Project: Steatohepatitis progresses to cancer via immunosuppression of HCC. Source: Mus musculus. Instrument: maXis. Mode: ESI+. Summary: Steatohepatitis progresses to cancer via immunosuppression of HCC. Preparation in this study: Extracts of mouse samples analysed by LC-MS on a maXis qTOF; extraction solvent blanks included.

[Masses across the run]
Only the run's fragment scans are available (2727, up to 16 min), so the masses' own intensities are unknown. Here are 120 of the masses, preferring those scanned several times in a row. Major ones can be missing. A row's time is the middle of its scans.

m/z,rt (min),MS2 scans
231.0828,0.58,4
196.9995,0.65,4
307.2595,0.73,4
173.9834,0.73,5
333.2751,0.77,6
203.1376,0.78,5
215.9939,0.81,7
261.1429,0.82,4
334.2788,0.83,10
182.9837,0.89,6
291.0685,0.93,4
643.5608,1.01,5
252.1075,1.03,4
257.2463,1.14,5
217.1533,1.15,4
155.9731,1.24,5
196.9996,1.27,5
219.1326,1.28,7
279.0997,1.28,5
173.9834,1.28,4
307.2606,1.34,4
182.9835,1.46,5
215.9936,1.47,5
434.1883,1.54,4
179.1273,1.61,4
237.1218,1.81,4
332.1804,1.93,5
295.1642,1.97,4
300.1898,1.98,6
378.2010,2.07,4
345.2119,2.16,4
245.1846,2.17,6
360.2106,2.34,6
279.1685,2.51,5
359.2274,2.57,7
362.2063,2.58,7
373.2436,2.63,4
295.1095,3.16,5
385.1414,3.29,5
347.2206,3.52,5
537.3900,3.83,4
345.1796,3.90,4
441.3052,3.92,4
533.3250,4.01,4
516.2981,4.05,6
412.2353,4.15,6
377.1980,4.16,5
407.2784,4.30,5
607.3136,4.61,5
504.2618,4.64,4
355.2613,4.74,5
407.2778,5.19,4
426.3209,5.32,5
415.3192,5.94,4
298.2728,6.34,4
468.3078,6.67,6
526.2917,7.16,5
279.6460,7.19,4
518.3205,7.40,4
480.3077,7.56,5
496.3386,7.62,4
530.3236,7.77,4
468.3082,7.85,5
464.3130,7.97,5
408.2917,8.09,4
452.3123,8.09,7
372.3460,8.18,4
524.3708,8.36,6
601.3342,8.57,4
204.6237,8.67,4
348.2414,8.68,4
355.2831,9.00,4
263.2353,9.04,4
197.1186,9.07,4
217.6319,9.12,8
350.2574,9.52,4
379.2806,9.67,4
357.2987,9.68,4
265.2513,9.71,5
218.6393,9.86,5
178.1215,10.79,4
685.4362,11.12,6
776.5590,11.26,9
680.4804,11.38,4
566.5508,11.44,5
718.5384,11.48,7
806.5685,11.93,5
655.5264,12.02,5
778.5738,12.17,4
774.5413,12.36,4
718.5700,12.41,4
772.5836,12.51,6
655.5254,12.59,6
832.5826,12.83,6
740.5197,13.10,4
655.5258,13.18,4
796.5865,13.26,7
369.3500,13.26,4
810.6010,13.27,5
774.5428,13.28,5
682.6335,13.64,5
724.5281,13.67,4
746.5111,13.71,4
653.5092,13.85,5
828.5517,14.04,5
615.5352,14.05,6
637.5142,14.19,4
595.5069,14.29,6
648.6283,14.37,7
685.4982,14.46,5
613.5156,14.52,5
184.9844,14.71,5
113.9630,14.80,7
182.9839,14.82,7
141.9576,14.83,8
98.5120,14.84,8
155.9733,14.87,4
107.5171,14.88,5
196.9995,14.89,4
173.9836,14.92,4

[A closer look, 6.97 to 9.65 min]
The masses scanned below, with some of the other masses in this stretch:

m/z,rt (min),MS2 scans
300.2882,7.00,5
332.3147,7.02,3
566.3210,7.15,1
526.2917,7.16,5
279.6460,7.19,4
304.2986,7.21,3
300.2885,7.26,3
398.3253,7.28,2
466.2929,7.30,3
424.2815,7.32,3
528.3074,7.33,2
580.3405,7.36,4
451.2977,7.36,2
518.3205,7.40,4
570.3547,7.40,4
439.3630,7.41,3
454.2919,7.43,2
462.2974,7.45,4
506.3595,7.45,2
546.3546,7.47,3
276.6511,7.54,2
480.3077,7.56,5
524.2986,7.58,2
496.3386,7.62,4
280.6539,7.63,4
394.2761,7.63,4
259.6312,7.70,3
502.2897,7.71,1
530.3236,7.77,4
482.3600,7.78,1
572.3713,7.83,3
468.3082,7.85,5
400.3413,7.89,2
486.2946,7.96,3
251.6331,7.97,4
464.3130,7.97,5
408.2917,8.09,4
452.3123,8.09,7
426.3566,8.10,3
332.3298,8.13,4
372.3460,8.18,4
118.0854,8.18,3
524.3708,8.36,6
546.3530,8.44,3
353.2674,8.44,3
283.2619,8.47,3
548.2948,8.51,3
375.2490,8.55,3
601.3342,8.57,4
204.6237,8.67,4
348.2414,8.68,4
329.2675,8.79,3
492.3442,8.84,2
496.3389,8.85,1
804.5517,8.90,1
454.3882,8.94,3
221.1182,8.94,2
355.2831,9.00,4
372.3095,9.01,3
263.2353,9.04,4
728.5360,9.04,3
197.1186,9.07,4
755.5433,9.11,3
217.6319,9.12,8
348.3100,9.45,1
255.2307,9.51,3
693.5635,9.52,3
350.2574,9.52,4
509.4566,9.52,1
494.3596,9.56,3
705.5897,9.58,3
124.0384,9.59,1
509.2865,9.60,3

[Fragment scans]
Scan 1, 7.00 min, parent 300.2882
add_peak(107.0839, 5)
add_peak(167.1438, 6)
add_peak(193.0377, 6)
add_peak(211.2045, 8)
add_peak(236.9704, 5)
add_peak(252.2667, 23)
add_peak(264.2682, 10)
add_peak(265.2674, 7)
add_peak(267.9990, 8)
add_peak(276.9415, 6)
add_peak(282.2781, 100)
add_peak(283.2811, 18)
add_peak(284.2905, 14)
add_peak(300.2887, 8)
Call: Composition C18H38NO2+; not identified further.
Peaks: 107.0839 = C8H11+ | 211.2045 = C14H27O+ (C4H11NO lost) | 252.2667 = C17H34N+ (CH4O2 lost) | 264.2682 = C18H34N+ (2 H2O lost) | 282.2781 = C18H36NO+ (H2O lost) | 300.2887 = C18H38NO2+ precursor

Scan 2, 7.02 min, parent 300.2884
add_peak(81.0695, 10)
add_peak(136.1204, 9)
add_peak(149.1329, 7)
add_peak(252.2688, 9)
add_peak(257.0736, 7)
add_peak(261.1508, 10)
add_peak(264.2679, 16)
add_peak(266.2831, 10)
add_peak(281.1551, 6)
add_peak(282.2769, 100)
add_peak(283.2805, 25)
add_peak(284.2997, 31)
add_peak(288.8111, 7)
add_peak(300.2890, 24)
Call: Composition C18H38NO2+; not identified further.
Peaks: 81.0695 = C6H9+ | 149.1329 = C11H17+ | 252.2688 = C17H34N+ (CH4O2 lost) | 264.2679 = C18H34N+ (2 H2O lost) | 282.2769 = C18H36NO+ (H2O lost) | 300.2890 = C18H38NO2+ precursor

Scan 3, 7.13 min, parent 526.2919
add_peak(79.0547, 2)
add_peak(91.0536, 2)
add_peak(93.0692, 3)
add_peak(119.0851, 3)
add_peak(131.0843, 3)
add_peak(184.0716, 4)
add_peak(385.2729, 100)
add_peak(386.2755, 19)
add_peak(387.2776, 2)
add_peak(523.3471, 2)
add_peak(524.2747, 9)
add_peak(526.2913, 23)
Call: LPE 22:6, C27H44NO7P, [M+H]+; lysophosphatidylethanolamine by its class-specific fragments.
Peaks: 385.2729 = C25H37O3+ | 526.2913 = C27H45NO7P+ precursor

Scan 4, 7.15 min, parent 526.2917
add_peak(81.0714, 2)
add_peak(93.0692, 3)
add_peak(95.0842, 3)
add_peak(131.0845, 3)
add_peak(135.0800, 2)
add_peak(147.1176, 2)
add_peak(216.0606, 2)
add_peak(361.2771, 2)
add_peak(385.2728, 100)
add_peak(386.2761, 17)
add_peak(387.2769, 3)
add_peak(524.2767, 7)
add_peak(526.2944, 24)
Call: [M+H]+ of LPE 22:6, C27H44NO7P (rule-based lipid annotation). The chain is known only by its carbons and double bonds.
Peaks: 385.2728 = C25H37O3+ | 526.2944 = C27H45NO7P+ precursor

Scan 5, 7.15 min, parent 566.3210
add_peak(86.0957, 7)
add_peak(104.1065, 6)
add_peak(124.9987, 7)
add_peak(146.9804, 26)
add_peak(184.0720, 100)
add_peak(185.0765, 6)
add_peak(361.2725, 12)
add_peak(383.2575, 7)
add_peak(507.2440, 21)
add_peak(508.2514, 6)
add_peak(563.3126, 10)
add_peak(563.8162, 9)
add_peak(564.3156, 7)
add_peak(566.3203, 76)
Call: Composition C28H50NNaO7P+; not identified further. Likely class: Glycerophospholipids.
Peaks: 86.0957 = C5H12N+ | 104.1065 = C5H14NO+ | 146.9804 = C2H5NaO4P+ | 383.2575 = C25H35O3+ | 507.2440 = C25H41NaO7P+ (C3H9N lost)

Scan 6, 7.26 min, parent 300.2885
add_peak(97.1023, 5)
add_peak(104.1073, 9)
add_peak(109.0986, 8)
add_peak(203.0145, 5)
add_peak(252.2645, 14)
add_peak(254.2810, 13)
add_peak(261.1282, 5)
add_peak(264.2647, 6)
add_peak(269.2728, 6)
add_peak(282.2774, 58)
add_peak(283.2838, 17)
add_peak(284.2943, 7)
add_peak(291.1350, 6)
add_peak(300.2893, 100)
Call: Composition C18H38NO2+; not identified further.
Peaks: 104.1073 = C5H14NO+ | 254.2810 = C17H36N+ (CH2O2 lost) | 282.2774 = C18H36NO+ (H2O lost) | 300.2893 = C18H38NO2+ precursor

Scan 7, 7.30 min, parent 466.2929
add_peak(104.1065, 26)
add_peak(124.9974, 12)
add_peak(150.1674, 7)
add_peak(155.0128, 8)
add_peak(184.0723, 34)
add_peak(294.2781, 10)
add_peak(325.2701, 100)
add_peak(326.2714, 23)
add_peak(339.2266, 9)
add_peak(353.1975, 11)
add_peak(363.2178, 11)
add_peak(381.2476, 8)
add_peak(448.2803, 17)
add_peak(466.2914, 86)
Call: Composition C22H45NO7P+; not identified further. Likely class: Glycerophospholipids.
Peaks: 104.1065 = C5H14NO+ | 184.0723 = C5H15NO4P+ | 294.2781 = C19H36NO+ | 325.2701 = C20H37O3+ | 339.2266 = C16H36O5P+ | 448.2803 = C22H43NO6P+ (H2O lost) | 466.2914 = C22H45NO7P+ precursor

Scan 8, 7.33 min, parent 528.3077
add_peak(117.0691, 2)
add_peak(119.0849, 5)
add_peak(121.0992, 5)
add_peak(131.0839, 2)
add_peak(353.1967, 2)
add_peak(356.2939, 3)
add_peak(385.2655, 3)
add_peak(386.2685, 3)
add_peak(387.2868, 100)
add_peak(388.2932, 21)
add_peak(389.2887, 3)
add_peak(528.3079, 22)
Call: LPE 22:5, C27H46NO7P, [M+H]+; lysophosphatidylethanolamine by its class-specific fragments. Double-bond position and branching are not determined.
Peaks: 119.0849 = C9H11+ | 387.2868 = C25H39O3+ | 388.2932 = C21H43NO3P+ | 528.3079 = C27H47NO7P+ precursor

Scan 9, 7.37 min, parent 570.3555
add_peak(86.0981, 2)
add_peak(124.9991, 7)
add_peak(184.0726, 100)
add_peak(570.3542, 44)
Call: Composition C30H53NO7P+; not identified further. Likely class: Glycerophospholipids.
Peaks: 124.9991 = C2H6O4P+ | 184.0726 = C5H15NO4P+ | 570.3542 = C30H53NO7P+ precursor

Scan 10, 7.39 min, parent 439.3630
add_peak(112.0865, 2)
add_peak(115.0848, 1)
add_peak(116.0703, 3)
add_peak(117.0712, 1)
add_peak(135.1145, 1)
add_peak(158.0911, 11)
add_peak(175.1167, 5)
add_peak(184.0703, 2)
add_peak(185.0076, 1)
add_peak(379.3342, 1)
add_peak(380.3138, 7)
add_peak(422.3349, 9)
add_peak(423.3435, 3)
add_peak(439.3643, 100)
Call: Ion C24H47N4O3+, likely [M+H]+ of C24H46N4O3; structure open. Likely class: Carboxylic acids and derivatives.
Peaks: 112.0865 = C5H10N3+ | 115.0848 = C5H11N2O+ | 116.0703 = C5H10NO2+ | 158.0911 = C6H12N3O2+ | 175.1167 = C6H15N4O2+ | 184.0703 = C7H10N3O3+ | 380.3138 = C23H42NO3+ (CH5N3 lost) | 422.3349 = C24H44N3O3+ (NH3 lost) | 439.3643 = C24H47N4O3+ precursor

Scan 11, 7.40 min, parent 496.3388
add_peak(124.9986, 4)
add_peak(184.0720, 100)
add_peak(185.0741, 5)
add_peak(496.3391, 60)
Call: Composition C24H51NO7P+; not identified further.
Peaks: 124.9986 = C2H6O4P+ | 184.0720 = C5H15NO4P+ | 496.3391 = C24H51NO7P+ precursor

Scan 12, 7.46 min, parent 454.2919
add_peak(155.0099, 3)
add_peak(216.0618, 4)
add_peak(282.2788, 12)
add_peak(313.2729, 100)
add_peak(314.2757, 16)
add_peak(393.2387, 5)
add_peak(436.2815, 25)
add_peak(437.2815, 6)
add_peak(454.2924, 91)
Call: Fragments are those of a lysophosphatidylethanolamine. Mass fits LPE 16:0, C21H44NO7P, as [M+H]+.
Peaks: 216.0618 = C5H15NO6P+ | 282.2788 = C18H36NO+ | 313.2729 = C19H37O3+ | 393.2387 = C19H38O6P+ (C2H7NO lost) | 436.2815 = C21H43NO6P+ (H2O lost) | 454.2924 = C21H45NO7P+ precursor

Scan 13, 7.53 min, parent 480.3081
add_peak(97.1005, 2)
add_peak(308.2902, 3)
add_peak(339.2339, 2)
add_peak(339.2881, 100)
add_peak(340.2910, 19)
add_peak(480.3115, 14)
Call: [M+H]+ of LPE 18:1, C23H46NO7P (rule-based lipid annotation).
Peaks: 339.2881 = C21H39O3+ | 480.3115 = C23H47NO7P+ precursor

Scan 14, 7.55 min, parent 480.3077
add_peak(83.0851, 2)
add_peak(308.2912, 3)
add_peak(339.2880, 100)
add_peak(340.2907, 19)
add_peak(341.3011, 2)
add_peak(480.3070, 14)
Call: Fragments are those of a lysophosphatidylethanolamine. Mass fits LPE 18:1, C23H46NO7P, as [M+H]+.
Peaks: 339.2880 = C21H39O3+ | 480.3070 = C23H47NO7P+ precursor

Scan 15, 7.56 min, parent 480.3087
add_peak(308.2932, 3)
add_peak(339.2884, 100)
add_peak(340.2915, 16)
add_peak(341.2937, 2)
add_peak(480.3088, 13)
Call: lysophosphatidylethanolamine; LPE 18:1; C23H46NO7P; [M+H]+. Double-bond position and branching are not determined.
Peaks: 339.2884 = C21H39O3+ | 480.3088 = C23H47NO7P+ precursor

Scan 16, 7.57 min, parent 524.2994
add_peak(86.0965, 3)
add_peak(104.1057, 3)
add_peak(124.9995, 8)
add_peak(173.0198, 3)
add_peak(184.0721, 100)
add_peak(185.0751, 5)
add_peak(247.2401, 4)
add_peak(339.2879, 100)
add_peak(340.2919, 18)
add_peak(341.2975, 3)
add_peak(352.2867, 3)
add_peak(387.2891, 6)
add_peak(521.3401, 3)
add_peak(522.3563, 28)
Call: Ion C24H47NO9P+, likely [M+H]+ of C24H46NO9P; structure open. Likely class: Glycerophospholipids.
Peaks: 124.9995 = C2H6O4P+ | 184.0721 = C5H15NO4P+ | 339.2879 = C21H39O3+

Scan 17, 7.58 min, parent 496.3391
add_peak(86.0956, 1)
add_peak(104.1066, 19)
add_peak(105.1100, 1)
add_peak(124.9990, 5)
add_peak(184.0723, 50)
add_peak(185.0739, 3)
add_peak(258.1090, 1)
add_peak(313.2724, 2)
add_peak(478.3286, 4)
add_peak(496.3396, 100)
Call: lysophosphatidylcholine; LPC 16:0; C24H50NO7P; [M+H]+.
Peaks: 104.1066 = C5H14NO+ | 124.9990 = C2H6O4P+ | 184.0723 = C5H15NO4P+ | 313.2724 = C19H37O3+ | 478.3286 = C24H49NO6P+ (H2O lost) | 496.3396 = C24H51NO7P+ precursor

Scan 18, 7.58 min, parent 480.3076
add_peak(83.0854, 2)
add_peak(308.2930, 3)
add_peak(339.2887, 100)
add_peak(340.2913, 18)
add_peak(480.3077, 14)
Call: LPE 18:1, C23H46NO7P, [M+H]+; lysophosphatidylethanolamine by its class-specific fragments.
Peaks: 339.2887 = C21H39O3+ | 480.3077 = C23H47NO7P+ precursor

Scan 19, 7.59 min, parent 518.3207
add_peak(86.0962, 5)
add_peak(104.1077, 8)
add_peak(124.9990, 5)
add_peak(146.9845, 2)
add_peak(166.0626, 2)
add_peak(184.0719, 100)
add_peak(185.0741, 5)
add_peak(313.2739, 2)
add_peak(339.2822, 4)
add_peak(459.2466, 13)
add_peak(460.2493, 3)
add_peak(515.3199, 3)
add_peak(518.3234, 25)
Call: Composition C24H50NNaO7P+; not identified further. Likely class: Glycerophospholipids.
Peaks: 86.0962 = C5H12N+ | 104.1077 = C5H14NO+ | 459.2466 = C21H41NaO7P+ (C3H9N lost) | 518.3234 = C24H50NNaO7P+ precursor

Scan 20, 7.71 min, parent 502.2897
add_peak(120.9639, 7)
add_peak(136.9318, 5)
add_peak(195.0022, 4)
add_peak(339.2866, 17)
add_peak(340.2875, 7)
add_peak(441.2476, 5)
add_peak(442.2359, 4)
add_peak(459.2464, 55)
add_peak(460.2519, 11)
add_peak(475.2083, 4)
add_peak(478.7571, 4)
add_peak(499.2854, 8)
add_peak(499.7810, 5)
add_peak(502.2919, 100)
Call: Ion C23H46NNaO7P+, likely [M+Na]+ of C23H46NO7P; structure open. Likely class: Glycerophospholipids.
Peaks: 195.0022 = C3H9NaO6P+ | 459.2464 = C21H41NaO7P+ (C2H5N lost) | 502.2919 = C23H46NNaO7P+ precursor

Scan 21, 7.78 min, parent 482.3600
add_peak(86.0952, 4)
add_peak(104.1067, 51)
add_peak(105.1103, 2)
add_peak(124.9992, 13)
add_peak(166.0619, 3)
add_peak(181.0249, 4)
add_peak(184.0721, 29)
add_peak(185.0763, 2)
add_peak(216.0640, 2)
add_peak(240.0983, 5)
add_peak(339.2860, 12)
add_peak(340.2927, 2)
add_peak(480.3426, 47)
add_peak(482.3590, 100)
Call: Level 3: C24H52NO6P | [M+H]+ | LPC O-16:0 or isomer.
Peaks: 104.1067 = C5H14NO+ | 124.9992 = C2H6O4P+ | 181.0249 = C5H10O5P+ | 184.0721 = C5H15NO4P+ | 240.0983 = C8H19NO5P+ | 482.3590 = C24H53NO6P+ precursor

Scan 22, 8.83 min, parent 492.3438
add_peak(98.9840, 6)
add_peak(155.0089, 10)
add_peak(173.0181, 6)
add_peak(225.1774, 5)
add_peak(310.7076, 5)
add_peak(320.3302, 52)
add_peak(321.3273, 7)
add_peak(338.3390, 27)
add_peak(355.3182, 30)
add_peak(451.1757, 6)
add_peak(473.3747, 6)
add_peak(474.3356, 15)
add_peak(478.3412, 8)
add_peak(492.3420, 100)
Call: Best ion formula, uncertain: C25H51NO6P+.
Peaks: 98.9840 = H4O4P+ | 155.0089 = C3H8O5P+ | 320.3302 = C22H42N+ | 338.3390 = C22H44NO+ | 355.3182 = C22H43O3+ | 474.3356 = C25H49NO5P+ (H2O lost) | 492.3420 = C25H51NO6P+ precursor

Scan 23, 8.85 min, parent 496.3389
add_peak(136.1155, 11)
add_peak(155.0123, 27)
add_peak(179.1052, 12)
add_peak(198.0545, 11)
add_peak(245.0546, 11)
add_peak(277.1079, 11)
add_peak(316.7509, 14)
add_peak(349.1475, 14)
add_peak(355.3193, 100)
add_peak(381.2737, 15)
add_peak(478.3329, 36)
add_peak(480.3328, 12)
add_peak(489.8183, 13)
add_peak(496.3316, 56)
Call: lysophosphatidylethanolamine; LPE 19:0; C24H50NO7P; [M+H]+.
Peaks: 179.1052 = C11H15O2+ | 245.0546 = C10H14O5P+ | 355.3193 = C22H43O3+ | 381.2737 = C19H42O5P+ | 496.3316 = C24H51NO7P+ precursor

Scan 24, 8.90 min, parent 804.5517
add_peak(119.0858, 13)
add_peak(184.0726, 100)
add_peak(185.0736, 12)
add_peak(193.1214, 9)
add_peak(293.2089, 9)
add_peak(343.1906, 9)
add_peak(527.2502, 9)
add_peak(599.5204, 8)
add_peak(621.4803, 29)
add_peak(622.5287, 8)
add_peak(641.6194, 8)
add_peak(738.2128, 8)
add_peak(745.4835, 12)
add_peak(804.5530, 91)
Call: Ion C46H79NO8P+, likely [M+H]+ of C46H78NO8P; structure open. Likely class: Glycerophospholipids.
Peaks: 119.0858 = C9H11+ | 184.0726 = C5H15NO4P+ | 193.1214 = C12H17O2+ | 293.2089 = C18H29O3+ | 343.1906 = C21H27O4+ | 804.5530 = C46H79NO8P+ precursor

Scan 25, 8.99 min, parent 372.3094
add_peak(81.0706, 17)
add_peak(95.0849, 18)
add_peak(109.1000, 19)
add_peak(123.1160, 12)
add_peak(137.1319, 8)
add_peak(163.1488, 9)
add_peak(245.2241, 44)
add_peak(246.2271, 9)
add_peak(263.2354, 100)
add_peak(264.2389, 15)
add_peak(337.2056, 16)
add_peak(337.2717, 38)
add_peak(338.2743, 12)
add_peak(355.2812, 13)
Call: C21H38O4, [M+NH4]+: MG 18:2 or an isomer (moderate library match). The chain is known only by its carbons and double bonds.
Peaks: 81.0706 = C6H9+ | 95.0849 = C7H11+ | 109.1000 = C8H13+ | 123.1160 = C9H15+ | 137.1319 = C10H17+ | 245.2241 = C18H29+ | 263.2354 = C18H31O+ | 337.2717 = C21H37O3+ (H2O + NH3 lost)

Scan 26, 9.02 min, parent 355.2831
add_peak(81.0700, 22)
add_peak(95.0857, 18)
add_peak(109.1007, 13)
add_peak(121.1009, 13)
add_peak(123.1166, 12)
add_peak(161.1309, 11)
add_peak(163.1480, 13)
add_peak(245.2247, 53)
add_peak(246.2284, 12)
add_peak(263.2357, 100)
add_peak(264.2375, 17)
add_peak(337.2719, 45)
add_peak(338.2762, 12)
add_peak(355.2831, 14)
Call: Elutes with scan 25, and together they fit one molecule, C21H38O4, as [M+NH4]+ there and [M+H]+ here. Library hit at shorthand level: MG 18:2 | C21H38O4 | [M+H]+. The chain is known only by its carbons and double bonds. (monoacylglycerol).
Peaks: 81.0700 = C6H9+ | 95.0857 = C7H11+ | 109.1007 = C8H13+ | 121.1009 = C9H13+ | 123.1166 = C9H15+ | 161.1309 = C12H17+ | 163.1480 = C12H19+ | 245.2247 = C18H29+ | 263.2357 = C18H31O+ (C3H8O3 lost) | 337.2719 = C21H37O3+ (H2O lost) | 355.2831 = C21H39O4+ precursor

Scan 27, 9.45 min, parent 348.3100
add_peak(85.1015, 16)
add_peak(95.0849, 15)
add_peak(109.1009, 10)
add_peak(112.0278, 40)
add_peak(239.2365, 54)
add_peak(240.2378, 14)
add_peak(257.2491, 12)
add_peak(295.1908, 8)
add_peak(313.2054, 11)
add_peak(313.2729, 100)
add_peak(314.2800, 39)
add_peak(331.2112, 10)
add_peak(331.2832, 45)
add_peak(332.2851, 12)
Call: Tentative: MG 16:0 (C19H38O4, [M+NH4]+). Class: monoacylglycerol.
Peaks: 85.1015 = C6H13+ | 95.0849 = C7H11+ | 109.1009 = C8H13+ | 239.2365 = C16H31O+ | 313.2729 = C19H37O3+ (H2O + NH3 lost) | 331.2832 = C19H39O4+ (NH3 lost)

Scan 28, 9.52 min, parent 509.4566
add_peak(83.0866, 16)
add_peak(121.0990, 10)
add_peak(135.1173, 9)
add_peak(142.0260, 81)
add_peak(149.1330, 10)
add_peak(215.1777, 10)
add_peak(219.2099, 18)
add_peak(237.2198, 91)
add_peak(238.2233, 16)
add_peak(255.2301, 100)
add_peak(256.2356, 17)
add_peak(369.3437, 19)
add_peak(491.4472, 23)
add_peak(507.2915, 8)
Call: Composition C32H61O4+; not identified further.
Peaks: 135.1173 = C10H15+ | 149.1330 = C11H17+ | 215.1777 = C16H23+ | 219.2099 = C16H27+ | 237.2198 = C16H29O+ | 255.2301 = C16H31O2+ | 491.4472 = C32H59O3+ (H2O lost)

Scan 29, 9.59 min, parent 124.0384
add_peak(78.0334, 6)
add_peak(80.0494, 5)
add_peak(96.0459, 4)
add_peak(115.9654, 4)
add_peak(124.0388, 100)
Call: Ion C6H6NO2+, likely [M+H]+ of C6H5NO2; structure open. Likely class: Pyridines and derivatives.
Peaks: 78.0334 = C5H4N+ (CH2O2 lost) | 80.0494 = C5H6N+ (CO2 lost) | 124.0388 = C6H6NO2+ precursor
Chance of each structure for C6H5NO2 [M+H]+: nicotinic acid, O=C(O)c1cccnc1 (0.44) | other (0.56)

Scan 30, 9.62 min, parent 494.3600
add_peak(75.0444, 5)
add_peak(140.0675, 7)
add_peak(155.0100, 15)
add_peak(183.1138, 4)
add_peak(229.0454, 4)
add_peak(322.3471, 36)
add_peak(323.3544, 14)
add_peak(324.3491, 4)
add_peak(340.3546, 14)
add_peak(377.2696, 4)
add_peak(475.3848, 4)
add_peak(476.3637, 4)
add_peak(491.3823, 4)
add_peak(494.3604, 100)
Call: Best ion formula, uncertain: C25H53NO6P+. Likely class: Glycerophospholipids.
Peaks: 75.0444 = C3H7O2+ | 155.0100 = C3H8O5P+ | 183.1138 = C7H20O3P+ | 322.3471 = C22H44N+ | 340.3546 = C22H46NO+ | 494.3604 = C25H53NO6P+ precursor

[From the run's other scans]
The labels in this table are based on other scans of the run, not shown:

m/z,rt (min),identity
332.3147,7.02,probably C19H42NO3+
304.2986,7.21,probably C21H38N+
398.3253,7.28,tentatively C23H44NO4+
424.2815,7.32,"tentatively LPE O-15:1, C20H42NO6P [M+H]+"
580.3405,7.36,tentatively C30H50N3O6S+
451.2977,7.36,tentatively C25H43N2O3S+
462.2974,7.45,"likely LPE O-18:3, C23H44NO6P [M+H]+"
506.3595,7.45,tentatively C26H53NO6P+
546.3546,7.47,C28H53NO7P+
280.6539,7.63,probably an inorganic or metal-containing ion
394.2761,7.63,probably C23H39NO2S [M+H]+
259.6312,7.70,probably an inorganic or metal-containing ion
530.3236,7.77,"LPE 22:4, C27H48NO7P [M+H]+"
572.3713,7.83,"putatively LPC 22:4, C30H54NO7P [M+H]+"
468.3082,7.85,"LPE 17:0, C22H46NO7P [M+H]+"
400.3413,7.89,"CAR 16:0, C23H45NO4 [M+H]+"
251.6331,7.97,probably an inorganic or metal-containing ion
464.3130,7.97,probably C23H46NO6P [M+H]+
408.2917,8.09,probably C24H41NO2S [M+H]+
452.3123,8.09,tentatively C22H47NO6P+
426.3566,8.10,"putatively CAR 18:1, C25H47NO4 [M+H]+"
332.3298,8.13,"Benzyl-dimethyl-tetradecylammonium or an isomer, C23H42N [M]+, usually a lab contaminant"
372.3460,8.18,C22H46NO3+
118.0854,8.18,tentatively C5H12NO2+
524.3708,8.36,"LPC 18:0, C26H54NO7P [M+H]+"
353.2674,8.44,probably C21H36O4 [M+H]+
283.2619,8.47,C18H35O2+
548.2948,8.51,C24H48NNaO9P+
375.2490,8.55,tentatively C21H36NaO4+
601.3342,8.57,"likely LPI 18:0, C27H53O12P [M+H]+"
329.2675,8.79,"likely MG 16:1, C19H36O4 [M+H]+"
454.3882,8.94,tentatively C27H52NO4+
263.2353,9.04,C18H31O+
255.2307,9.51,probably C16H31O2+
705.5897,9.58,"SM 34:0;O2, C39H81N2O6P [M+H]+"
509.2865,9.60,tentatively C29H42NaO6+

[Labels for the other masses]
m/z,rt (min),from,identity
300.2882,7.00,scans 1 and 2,C18H38NO2+
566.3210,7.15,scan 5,C28H50NNaO7P+
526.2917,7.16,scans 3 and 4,"LPE 22:6, C27H44NO7P [M+H]+"
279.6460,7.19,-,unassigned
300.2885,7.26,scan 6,C18H38NO2+
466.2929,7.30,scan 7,C22H45NO7P+
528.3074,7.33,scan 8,"LPE 22:5, C27H46NO7P [M+H]+"
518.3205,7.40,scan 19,C24H50NNaO7P+
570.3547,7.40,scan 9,C30H53NO7P+
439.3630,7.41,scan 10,probably C24H46N4O3 [M+H]+
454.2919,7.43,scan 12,"LPE 16:0, C21H44NO7P [M+H]+"
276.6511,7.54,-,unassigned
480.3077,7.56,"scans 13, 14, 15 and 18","LPE 18:1, C23H46NO7P [M+H]+"
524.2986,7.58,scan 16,probably C24H46NO9P [M+H]+
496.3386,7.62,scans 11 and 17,"LPC 16:0, C24H50NO7P [M+H]+"
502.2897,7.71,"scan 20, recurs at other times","probably C23H46NO7P [M+Na]+ (perhaps background, or a peak's tail)"
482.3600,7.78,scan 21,"tentatively LPC O-16:0 or an isomer, C24H52NO6P [M+H]+"
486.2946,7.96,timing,probably [M+Na]+ of the molecule that gives 464.3130 (C23H46NO6P)
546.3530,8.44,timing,probably [M+Na]+ of the molecule that gives 524.3708 (LPC 18:0)
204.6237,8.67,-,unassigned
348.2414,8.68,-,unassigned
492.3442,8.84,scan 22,tentatively C25H51NO6P+
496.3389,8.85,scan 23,"LPE 19:0, C24H50NO7P [M+H]+"
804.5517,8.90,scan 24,probably C46H78NO8P [M+H]+
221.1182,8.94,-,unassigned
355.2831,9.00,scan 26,"putatively MG 18:2, C21H38O4 [M+H]+"
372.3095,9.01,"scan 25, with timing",probably [M+NH4]+ of the molecule that gives 355.2831 (putatively MG 18:2)
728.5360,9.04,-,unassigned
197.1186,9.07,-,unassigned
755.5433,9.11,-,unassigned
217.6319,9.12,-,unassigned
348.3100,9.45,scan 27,"tentatively MG 16:0 or an isomer, C19H38O4 [M+NH4]+"
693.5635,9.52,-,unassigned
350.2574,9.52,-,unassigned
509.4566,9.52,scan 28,C32H61O4+
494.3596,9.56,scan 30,tentatively C25H53NO6P+
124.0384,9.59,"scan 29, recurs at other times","probably C6H5NO2 [M+H]+ (perhaps background, or a peak's tail)"

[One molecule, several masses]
- At 7.97 min, 2 masses probably come from one molecule, C23H46NO6P: 464.3130 [M+H]+ and 486.2946 [M+Na]+.
- At 8.36 min, 2 masses probably come from one molecule, LPC 18:0 (C26H54NO7P): 524.3708 [M+H]+ and 546.3530 [M+Na]+.
- At 9.00 min, 2 masses probably come from one molecule, putatively MG 18:2 (C21H38O4): 355.2831 [M+H]+ and 372.3095 [M+NH4]+.